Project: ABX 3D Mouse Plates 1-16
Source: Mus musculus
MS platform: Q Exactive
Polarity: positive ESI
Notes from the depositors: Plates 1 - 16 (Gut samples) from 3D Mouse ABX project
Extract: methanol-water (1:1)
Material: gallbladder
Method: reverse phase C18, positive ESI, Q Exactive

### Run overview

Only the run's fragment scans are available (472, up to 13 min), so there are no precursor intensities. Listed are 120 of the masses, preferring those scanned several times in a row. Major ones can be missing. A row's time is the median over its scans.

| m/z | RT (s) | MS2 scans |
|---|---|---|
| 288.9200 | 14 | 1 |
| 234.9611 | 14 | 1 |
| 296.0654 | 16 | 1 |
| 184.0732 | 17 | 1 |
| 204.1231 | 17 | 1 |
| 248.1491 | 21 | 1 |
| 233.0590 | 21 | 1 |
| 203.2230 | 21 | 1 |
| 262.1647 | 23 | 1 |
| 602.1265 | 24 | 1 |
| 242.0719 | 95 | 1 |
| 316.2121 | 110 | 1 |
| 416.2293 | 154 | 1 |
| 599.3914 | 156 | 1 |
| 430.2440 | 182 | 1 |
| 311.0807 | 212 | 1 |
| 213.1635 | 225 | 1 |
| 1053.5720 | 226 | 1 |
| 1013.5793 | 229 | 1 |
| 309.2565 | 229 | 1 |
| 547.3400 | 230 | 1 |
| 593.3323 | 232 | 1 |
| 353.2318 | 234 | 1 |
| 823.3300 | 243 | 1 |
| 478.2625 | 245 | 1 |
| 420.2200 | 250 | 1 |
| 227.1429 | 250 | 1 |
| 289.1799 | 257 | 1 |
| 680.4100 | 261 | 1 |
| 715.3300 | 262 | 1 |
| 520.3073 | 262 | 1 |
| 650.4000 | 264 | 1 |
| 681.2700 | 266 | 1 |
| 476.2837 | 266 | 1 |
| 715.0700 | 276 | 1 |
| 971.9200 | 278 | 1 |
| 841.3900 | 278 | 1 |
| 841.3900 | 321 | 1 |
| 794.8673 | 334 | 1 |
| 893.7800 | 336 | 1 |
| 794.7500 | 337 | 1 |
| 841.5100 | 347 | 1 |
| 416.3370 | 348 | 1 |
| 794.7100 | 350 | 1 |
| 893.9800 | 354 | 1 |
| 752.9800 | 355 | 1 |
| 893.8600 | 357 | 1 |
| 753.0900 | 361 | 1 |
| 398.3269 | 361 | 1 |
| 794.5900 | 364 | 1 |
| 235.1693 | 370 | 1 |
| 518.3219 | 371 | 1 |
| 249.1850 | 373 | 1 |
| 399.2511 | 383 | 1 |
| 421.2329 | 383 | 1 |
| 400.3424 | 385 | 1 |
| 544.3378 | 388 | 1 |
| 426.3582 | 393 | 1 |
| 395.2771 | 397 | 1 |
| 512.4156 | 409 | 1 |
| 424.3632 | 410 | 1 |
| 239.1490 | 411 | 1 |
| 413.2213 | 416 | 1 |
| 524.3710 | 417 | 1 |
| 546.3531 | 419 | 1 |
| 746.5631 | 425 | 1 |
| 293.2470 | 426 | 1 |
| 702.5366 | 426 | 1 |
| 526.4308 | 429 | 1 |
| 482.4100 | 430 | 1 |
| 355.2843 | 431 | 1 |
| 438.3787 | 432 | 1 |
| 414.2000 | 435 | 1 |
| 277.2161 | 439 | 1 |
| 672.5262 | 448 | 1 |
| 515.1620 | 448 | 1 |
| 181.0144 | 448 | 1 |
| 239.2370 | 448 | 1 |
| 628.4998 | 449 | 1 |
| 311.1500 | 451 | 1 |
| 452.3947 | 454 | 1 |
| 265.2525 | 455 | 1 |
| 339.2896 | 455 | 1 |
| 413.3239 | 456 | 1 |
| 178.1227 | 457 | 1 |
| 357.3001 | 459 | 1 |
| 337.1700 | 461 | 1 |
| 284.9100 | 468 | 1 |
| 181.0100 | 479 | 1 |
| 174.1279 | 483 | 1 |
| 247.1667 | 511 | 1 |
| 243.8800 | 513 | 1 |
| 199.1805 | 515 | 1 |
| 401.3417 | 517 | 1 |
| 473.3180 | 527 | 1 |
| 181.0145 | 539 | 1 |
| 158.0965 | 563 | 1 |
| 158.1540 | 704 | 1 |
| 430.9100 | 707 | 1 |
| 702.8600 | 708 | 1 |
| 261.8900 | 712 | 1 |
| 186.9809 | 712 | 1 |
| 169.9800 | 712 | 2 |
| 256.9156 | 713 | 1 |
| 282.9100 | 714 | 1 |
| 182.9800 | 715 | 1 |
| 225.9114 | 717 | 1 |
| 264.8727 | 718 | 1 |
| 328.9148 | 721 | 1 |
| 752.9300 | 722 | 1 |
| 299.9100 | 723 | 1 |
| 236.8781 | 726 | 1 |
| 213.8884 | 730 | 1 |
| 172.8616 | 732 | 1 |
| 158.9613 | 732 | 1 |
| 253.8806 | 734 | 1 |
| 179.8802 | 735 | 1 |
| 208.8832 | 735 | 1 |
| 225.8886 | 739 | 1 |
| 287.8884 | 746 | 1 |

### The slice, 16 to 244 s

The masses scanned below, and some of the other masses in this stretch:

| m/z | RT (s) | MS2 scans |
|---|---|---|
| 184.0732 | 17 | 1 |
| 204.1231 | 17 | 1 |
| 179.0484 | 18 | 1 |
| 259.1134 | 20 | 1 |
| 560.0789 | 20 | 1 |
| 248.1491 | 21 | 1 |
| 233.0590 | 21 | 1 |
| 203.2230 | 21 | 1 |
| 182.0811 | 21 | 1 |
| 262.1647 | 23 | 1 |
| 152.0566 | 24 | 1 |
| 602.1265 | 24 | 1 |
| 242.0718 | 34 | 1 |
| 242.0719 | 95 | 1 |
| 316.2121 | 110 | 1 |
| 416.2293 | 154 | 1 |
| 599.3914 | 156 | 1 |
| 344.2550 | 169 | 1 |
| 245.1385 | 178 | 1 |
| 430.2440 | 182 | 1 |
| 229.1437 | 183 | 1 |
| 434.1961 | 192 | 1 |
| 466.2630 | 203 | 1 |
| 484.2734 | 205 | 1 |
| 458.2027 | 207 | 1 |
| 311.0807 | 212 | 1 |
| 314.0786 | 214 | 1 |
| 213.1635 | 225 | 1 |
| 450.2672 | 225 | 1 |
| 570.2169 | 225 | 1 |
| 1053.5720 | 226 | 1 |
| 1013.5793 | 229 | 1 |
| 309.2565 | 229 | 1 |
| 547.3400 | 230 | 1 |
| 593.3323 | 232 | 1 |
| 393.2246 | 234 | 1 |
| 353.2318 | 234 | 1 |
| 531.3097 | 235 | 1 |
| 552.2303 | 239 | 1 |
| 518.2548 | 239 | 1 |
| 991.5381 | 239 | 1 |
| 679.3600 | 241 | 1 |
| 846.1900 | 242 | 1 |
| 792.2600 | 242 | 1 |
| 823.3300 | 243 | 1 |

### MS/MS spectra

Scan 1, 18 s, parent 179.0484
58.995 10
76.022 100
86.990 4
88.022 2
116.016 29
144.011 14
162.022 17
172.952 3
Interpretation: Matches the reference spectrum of Cys-gly. Formula C5H10N2O3S, ion [M+H]+, structure NC(CS)C(O)=NCC(=O)O. (Organic acids and derivatives > Carboxylic acids and derivatives).
Peak formulas, by exact mass:
m/z 162.022 C5H8NO3S+ (loss of NH3)
m/z 144.011 C5H6NO2S+ (loss of H2O + NH3)
m/z 116.016 C4H6NOS+ (loss of CH5NO2)
m/z 86.990 C3H3OS+ (loss of C2H8N2O2)
m/z 76.022 C2H6NS+ (loss of C3H5NO3)
m/z 58.995 C2H3S+ (loss of C3H8N2O3)

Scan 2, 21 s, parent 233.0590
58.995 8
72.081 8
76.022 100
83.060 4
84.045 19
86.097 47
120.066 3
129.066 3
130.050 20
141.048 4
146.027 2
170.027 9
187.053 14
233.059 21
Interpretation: Ion formula C8H13N2O4S+; adduct and structure open. Estimated probability 0.99. Likely class: Carboxylic acids and derivatives.
Candidates for C8H14N2O5S [M+H-H2O]+, with the chance of each:
0.05 Cys-Glu, NC(CS)C(=O)NC(CCC(=O)O)C(=O)O
0.04 gamma-Glutamylcysteine, NC(CCC(=O)NC(CS)C(=O)O)C(=O)O
0.04 NC(CCC(=O)OC(=O)C(N)CS)C(=O)O
0.87 something else
Peak formulas, by exact mass:
m/z 233.059 C8H13N2O4S+ precursor
m/z 187.053 C7H11N2O2S+ (loss of CH2O2)
m/z 170.027 C7H8NO2S+ (loss of CH5NO2)
m/z 130.050 C5H8NO3+ (loss of C3H5NOS)
m/z 86.097 C5H12N+ (loss of C3HNO4S)
m/z 84.045 C4H6NO+ (loss of C4H7NO3S)
m/z 83.060 C4H7N2+ (loss of C4H6O4S)
m/z 76.022 C2H6NS+ (loss of C6H7NO4)
m/z 72.081 C4H10N+ (loss of C4H3NO4S)
m/z 58.995 C2H3S+ (loss of C6H10N2O4)

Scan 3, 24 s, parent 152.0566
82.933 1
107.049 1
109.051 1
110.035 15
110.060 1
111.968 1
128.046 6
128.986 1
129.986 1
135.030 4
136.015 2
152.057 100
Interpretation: Ion formula C5H6N5O+; adduct and structure open. Estimated probability 1.00. Likely class: Imidazopyrimidines.
Peak formulas, by exact mass:
m/z 152.057 C5H6N5O+ precursor
m/z 135.030 C5H3N4O+ (loss of NH3)
m/z 110.035 C4H4N3O+ (loss of CH2N2)
m/z 109.051 C4H5N4+ (loss of HNCO)

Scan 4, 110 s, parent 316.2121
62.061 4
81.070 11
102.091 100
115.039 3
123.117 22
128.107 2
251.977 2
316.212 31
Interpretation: C16H30NO5+; most likely C16H29NO5 as [M+H]+. No structure assigned. Estimated probability 0.90. Likely class: Fatty Acyls.
Candidates for C16H29NO5 [M+H]+, with the chance of each:
0.11 COC(=O)CCC(=O)OCCN1C(C)(C)CC(O)CC1(C)C
0.03 CC1(C)CC(OC(=O)CCCC(=O)O)CC(C)(C)N1CCO (in silico)
0.03 COC(=O)CCC(=O)OC1CC(C)(C)N(CCO)C(C)(C)C1 (in silico)
0.83 something else
Peak formulas, by exact mass:
m/z 316.212 C16H30NO5+ precursor
m/z 123.117 C9H15+ (loss of C7H15NO5)
m/z 102.091 C5H12NO+
m/z 81.070 C6H9+
m/z 62.061 C2H8NO+

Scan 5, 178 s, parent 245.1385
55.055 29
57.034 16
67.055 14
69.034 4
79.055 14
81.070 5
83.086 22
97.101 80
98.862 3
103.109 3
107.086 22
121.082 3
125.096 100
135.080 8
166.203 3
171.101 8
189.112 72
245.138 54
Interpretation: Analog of Diethyl 2-methyl-3-oxosuccinate (CCOC(=O)C(=O)C(C)C(=O)OCC); mass difference +42.0470, +C3H6. Likely C12H20O5, observed as [M+H]+. Treat the relationship as a lead only.
Peak formulas, by exact mass:
m/z 245.138 C12H21O5+ precursor
m/z 189.112 C9H17O4+ (loss of C3H4O)
m/z 171.101 C9H15O3+ (loss of C3H6O2)
m/z 135.080 C9H11O+
m/z 125.096 C8H13O+ (loss of C4H8O4)
m/z 107.086 C8H11+ (loss of C4H10O5)
m/z 97.101 C7H13+ (loss of C5H8O5)
m/z 83.086 C6H11+ (loss of C6H10O5)
m/z 81.070 C6H9+ (loss of C6H12O5)
m/z 79.055 C6H7+ (loss of C6H14O5)
m/z 69.034 C4H5O+ (loss of C8H16O4)
m/z 67.055 C5H7+ (loss of C7H14O5)
m/z 57.034 C3H5O+ (loss of C9H16O4)
m/z 55.055 C4H7+ (loss of C8H14O5)

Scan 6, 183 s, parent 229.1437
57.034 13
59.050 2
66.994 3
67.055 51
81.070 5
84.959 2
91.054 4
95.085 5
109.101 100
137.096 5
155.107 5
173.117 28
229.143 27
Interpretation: C12H21O4+; most likely C12H20O4 as [M+H]+. No structure assigned. Estimated probability 0.98.
Peak formulas, by exact mass:
m/z 229.143 C12H21O4+ precursor
m/z 173.117 C9H17O3+ (loss of C3H4O)
m/z 155.107 C9H15O2+ (loss of C3H6O2)
m/z 137.096 C9H13O+ (loss of C3H8O3)
m/z 109.101 C8H13+ (loss of C4H8O4)
m/z 95.085 C7H11+ (loss of C5H10O4)
m/z 81.070 C6H9+ (loss of C6H12O4)
m/z 67.055 C5H7+ (loss of C7H14O4)
m/z 57.034 C3H5O+ (loss of C9H16O3)

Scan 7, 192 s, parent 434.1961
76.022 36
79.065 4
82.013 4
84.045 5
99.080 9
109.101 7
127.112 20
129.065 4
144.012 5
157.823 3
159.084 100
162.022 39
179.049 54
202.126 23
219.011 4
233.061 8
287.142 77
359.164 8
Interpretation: C18H32N3O7S+; most likely C18H31N3O7S as [M+H]+. No structure assigned. Estimated probability 0.99. Likely class: Carboxylic acids and derivatives.
Candidates for C18H31N3O7S [M+H]+, with the chance of each:
0.21 CCCCCC(=O)CCSCC(NC(=O)CCC(N)C(=O)O)C(=O)NCC(=O)O (in silico)
0.79 something else
Peak formulas, by exact mass:
m/z 359.164 C16H27N2O5S+ (loss of C2H5NO2)
m/z 287.142 C13H23N2O3S+ (loss of C5H9NO4)
m/z 233.061 C16H9O2+
m/z 202.126 C10H20NOS+
m/z 162.022 C5H8NO3S+
m/z 159.084 C8H15OS+
m/z 144.012 C5H6NO2S+
m/z 129.065 C5H9N2O2+
m/z 127.112 C8H15O+
m/z 109.101 C8H13+
m/z 99.080 C6H11O+
m/z 84.045 C4H6NO+
m/z 76.022 C2H6NS+

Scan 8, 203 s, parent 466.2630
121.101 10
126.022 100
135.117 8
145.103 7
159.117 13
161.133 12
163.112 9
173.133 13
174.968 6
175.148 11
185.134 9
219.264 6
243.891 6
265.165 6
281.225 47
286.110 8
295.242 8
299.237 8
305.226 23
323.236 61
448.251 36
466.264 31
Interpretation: Ion formula C25H40NO5S+; adduct and structure open. Estimated probability 0.99. Likely class: Steroids and steroid derivatives.
Peak formulas, by exact mass:
m/z 466.264 C25H40NO5S+ precursor
m/z 448.251 C25H38NO4S+ (loss of H2O)
m/z 323.236 C23H31O+
m/z 305.226 C23H29+
m/z 299.237 C21H31O+ (loss of C4H9NO4S)
m/z 295.242 C22H31+ (loss of C3H9NO5S)
m/z 286.110 C13H20NO4S+ (loss of C12H20O)
m/z 175.148 C13H19+
m/z 173.133 C13H17+
m/z 163.112 C11H15O+
m/z 161.133 C12H17+
m/z 159.117 C12H15+
m/z 135.117 C10H15+
m/z 126.022 C2H8NO3S+
m/z 121.101 C9H13+

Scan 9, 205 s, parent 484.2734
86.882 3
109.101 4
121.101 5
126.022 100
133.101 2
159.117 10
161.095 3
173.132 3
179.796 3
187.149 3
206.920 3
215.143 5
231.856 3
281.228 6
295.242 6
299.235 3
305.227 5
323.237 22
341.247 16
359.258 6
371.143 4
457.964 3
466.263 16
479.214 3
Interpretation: Tentative composition C25H42NO6S+. Estimated probability 0.89. Likely class: Steroids and steroid derivatives.
Peak formulas, by exact mass:
m/z 466.263 C25H40NO5S+ (loss of H2O)
m/z 359.258 C23H35O3+ (loss of C2H7NO3S)
m/z 341.247 C23H33O2+
m/z 323.237 C23H31O+
m/z 305.227 C23H29+
m/z 295.242 C22H31+
m/z 281.228 C21H29+
m/z 215.143 C15H19O+
m/z 159.117 C12H15+
m/z 126.022 C2H8NO3S+
m/z 121.101 C9H13+

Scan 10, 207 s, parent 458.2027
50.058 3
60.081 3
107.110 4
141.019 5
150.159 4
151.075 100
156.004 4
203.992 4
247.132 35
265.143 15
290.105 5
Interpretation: C21H32NO10+; most likely C21H28O10 as [M+NH4]+. No structure assigned. Estimated probability 0.97.
Candidates for C21H28O10 [M+NH4]+, with the chance of each:
0.22 gamma-CEHC glucuronide, Cc1c(OC2OC(C(=O)O)C(O)C(O)C2O)cc2c(c1C)OC(C)(CCC(=O)O)CC2
0.78 something else
Peak formulas, by exact mass:
m/z 265.143 C15H21O4+ (loss of C6H11NO6)
m/z 247.132 C15H19O3+
m/z 151.075 C9H11O2+
m/z 141.019 C6H5O4+

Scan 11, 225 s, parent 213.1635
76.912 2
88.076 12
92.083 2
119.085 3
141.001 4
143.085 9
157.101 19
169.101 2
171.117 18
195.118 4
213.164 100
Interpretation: Ion formula C16H21+; adduct and structure open. Estimated probability 1.00.
Candidates for C16H22O [M+H-H2O]+, with the chance of each:
0.06 1,4a-dimethyl-2,3,4,9,10,10a-hexahydrophenanthren-1-ol, CC1(O)CCCC2(C)c3ccccc3CCC12
0.06 1,1,4a-trimethyl-3,4,9,9a-tetrahydro-2H-fluoren-9-ol, CC1(C)CCCC2(C)c3ccccc3C(O)C12
0.05 2,4a-dimethyl-1,3,4,9,10,10a-hexahydrophenanthren-2-ol, CC1(O)CCC2(C)c3ccccc3CCC2C1
0.83 something else
Peak formulas, by exact mass:
m/z 213.164 C16H21+ precursor
m/z 171.117 C13H15+ (loss of C3H6)
m/z 169.101 C13H13+ (loss of C3H8)
m/z 157.101 C12H13+ (loss of C4H8)
m/z 143.085 C11H11+ (loss of C5H10)
m/z 119.085 C9H11+ (loss of C7H10)

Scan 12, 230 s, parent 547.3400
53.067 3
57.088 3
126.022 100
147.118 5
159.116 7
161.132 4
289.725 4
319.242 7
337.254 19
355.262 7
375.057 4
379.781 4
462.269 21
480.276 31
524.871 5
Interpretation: Candidate ion formulas, none certain: C27H51N2O7S+, score 0.14.

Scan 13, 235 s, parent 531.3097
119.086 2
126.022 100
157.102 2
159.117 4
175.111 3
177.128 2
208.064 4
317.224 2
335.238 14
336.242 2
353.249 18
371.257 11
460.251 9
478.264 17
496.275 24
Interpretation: C26H47N2O7S+; most likely C26H43NO7S as [M+NH4]+. No structure assigned. Estimated probability 0.97. Likely class: Steroids and steroid derivatives.
Candidates for C26H43NO7S [M+NH4]+, with the chance of each:
0.14 CC(CCC(=O)NCCS(=O)(=O)O)C1CCC2C3C(=O)C(O)C4CC(O)CCC4(C)C3CCC12C (in silico)
0.14 7-oxo-taurodeoxycholate, CC(CCC(=O)NCCS(=O)(=O)O)C1CCC2C3C(=O)CC4CC(O)CCC4(C)C3CC(O)C12C
0.72 something else
Peak formulas, by exact mass:
m/z 478.264 C26H40NO5S+ (loss of 2 H2O + NH3)
m/z 460.251 C26H38NO4S+
m/z 371.257 C24H35O3+
m/z 335.238 C24H31O+
m/z 208.064 C7H14NO4S+
m/z 159.117 C12H15+
m/z 126.022 C2H8NO3S+

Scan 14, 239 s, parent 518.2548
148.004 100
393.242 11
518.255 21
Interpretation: Ion formula C26H41NNaO6S+; adduct and structure open. Estimated probability 0.95. Likely class: Steroids and steroid derivatives.

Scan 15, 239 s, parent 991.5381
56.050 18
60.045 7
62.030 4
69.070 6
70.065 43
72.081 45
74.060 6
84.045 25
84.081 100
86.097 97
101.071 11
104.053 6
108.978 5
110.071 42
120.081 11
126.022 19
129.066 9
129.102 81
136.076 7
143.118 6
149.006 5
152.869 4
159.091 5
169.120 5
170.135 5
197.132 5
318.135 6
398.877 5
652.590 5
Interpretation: Ion formula C52H83N2O12S2+; adduct and structure open. Estimated probability 0.90. Likely class: Steroids and steroid derivatives. This ion alone may not settle the call.
Peak formulas, by exact mass:
m/z 197.132 C15H17+
m/z 159.091 C10H11N2+
m/z 149.006 C8H5OS+
m/z 143.118 C7H15N2O+
m/z 136.076 C8H10NO+
m/z 129.102 C6H13N2O+
m/z 129.066 C5H9N2O2+
m/z 126.022 C2H8NO3S+
m/z 120.081 C8H10N+
m/z 104.053 C4H10NS+
m/z 101.071 C4H9N2O+
m/z 86.097 C5H12N+
m/z 84.081 C5H10N+
m/z 84.045 C4H6NO+
m/z 74.060 C3H8NO+
m/z 72.081 C4H10N+
m/z 70.065 C4H8N+
m/z 69.070 C5H9+
m/z 60.045 C2H6NO+
m/z 56.050 C3H6N+

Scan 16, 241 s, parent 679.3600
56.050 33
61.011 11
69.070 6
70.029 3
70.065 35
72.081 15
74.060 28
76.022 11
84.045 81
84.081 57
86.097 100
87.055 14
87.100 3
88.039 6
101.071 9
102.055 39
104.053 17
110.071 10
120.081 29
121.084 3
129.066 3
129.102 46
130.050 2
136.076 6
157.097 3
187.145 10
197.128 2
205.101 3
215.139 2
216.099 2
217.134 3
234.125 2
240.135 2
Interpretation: Low-mass fragments fit 136.076 C8H10NO+, 129.102 C6H13N2O+, 120.081 C8H10N+, 110.071 C5H8N3+, 102.055 C4H8NO2+, 101.071 C4H9N2O+, 88.039 C3H6NO2+, 87.055 C3H7N2O+, 86.097 C5H12N+, 84.081 C5H10N+, 84.045 C4H6NO+, 74.060 C3H8NO+, 72.081 C4H10N+, 70.065 C4H8N+, 69.070 C5H9+, 56.050 C3H6N+.

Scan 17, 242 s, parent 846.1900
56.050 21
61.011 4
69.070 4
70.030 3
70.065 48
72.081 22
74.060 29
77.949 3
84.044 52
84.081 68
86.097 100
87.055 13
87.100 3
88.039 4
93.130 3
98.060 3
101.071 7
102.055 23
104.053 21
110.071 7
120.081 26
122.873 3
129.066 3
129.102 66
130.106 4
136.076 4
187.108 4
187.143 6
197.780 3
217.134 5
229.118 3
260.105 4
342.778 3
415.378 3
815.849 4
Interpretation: Low-mass fragments fit 129.102 C6H13N2O+, 120.081 C8H10N+, 110.071 C5H8N3+, 102.055 C4H8NO2+, 101.071 C4H9N2O+, 87.055 C3H7N2O+, 86.097 C5H12N+, 84.081 C5H10N+, 84.044 C4H6NO+, 74.060 C3H8NO+, 72.081 C4H10N+, 70.065 C4H8N+, 56.050 C3H6N+.

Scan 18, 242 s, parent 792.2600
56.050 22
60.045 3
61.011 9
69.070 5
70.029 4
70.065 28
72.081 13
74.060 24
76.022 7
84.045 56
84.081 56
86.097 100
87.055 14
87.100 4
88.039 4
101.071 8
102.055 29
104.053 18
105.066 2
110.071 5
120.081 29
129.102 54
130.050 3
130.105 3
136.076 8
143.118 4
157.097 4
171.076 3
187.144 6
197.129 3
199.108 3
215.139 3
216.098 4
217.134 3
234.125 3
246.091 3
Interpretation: Low-mass fragments fit 136.076 C8H10NO+, 129.102 C6H13N2O+, 120.081 C8H10N+, 102.055 C4H8NO2+, 101.071 C4H9N2O+, 87.055 C3H7N2O+, 86.097 C5H12N+, 84.081 C5H10N+, 84.045 C4H6NO+, 74.060 C3H8NO+, 72.081 C4H10N+, 70.065 C4H8N+, 69.070 C5H9+, 56.050 C3H6N+.

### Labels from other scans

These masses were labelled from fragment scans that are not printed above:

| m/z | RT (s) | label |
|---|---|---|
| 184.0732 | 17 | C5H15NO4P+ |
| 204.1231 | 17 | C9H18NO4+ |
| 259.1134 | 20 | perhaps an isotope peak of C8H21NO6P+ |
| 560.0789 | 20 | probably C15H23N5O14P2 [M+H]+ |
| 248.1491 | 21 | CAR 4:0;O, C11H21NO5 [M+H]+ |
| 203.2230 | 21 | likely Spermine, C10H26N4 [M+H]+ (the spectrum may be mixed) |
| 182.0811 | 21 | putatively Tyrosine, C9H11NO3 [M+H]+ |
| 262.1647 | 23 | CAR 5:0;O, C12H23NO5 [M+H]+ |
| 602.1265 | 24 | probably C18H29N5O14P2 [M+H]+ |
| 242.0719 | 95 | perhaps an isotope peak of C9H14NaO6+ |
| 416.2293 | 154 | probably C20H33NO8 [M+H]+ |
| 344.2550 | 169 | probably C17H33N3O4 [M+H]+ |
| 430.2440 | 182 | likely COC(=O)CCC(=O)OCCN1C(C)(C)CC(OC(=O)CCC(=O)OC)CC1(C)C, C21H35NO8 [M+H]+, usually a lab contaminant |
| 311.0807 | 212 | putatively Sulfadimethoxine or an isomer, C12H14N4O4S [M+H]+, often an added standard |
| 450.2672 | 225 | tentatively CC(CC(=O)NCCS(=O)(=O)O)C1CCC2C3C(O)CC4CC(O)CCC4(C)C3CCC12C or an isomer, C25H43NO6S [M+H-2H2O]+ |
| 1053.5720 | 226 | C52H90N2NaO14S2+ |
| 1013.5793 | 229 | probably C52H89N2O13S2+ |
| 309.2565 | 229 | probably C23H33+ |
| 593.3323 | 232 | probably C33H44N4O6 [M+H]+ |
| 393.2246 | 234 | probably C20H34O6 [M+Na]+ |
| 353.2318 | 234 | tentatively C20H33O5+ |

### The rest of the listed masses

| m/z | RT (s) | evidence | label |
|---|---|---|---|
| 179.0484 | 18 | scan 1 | putatively Cys-gly, C5H10N2O3S [M+H]+ |
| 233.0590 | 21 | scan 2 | C8H13N2O4S+ |
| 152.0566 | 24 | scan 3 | C5H6N5O+ |
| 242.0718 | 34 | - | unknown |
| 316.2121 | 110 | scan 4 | probably C16H29NO5 [M+H]+ |
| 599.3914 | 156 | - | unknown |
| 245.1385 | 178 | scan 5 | probably C12H20O5 [M+H]+ |
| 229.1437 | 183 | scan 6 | probably C12H20O4 [M+H]+ |
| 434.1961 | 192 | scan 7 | probably C18H31N3O7S [M+H]+ |
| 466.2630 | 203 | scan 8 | C25H40NO5S+ |
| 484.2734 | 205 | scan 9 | tentatively C25H42NO6S+ |
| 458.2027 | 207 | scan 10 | probably C21H28O10 [M+NH4]+ |
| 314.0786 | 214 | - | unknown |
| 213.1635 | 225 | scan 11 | C16H21+ |
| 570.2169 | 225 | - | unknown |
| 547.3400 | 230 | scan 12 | unknown |
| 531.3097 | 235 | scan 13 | probably C26H43NO7S [M+NH4]+ |
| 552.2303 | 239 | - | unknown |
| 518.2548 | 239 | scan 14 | C26H41NNaO6S+ |
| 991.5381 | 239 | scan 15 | probably C52H83N2O12S2+ |
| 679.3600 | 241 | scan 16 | unknown |
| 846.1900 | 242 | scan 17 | unknown |
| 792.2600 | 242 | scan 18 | unknown |
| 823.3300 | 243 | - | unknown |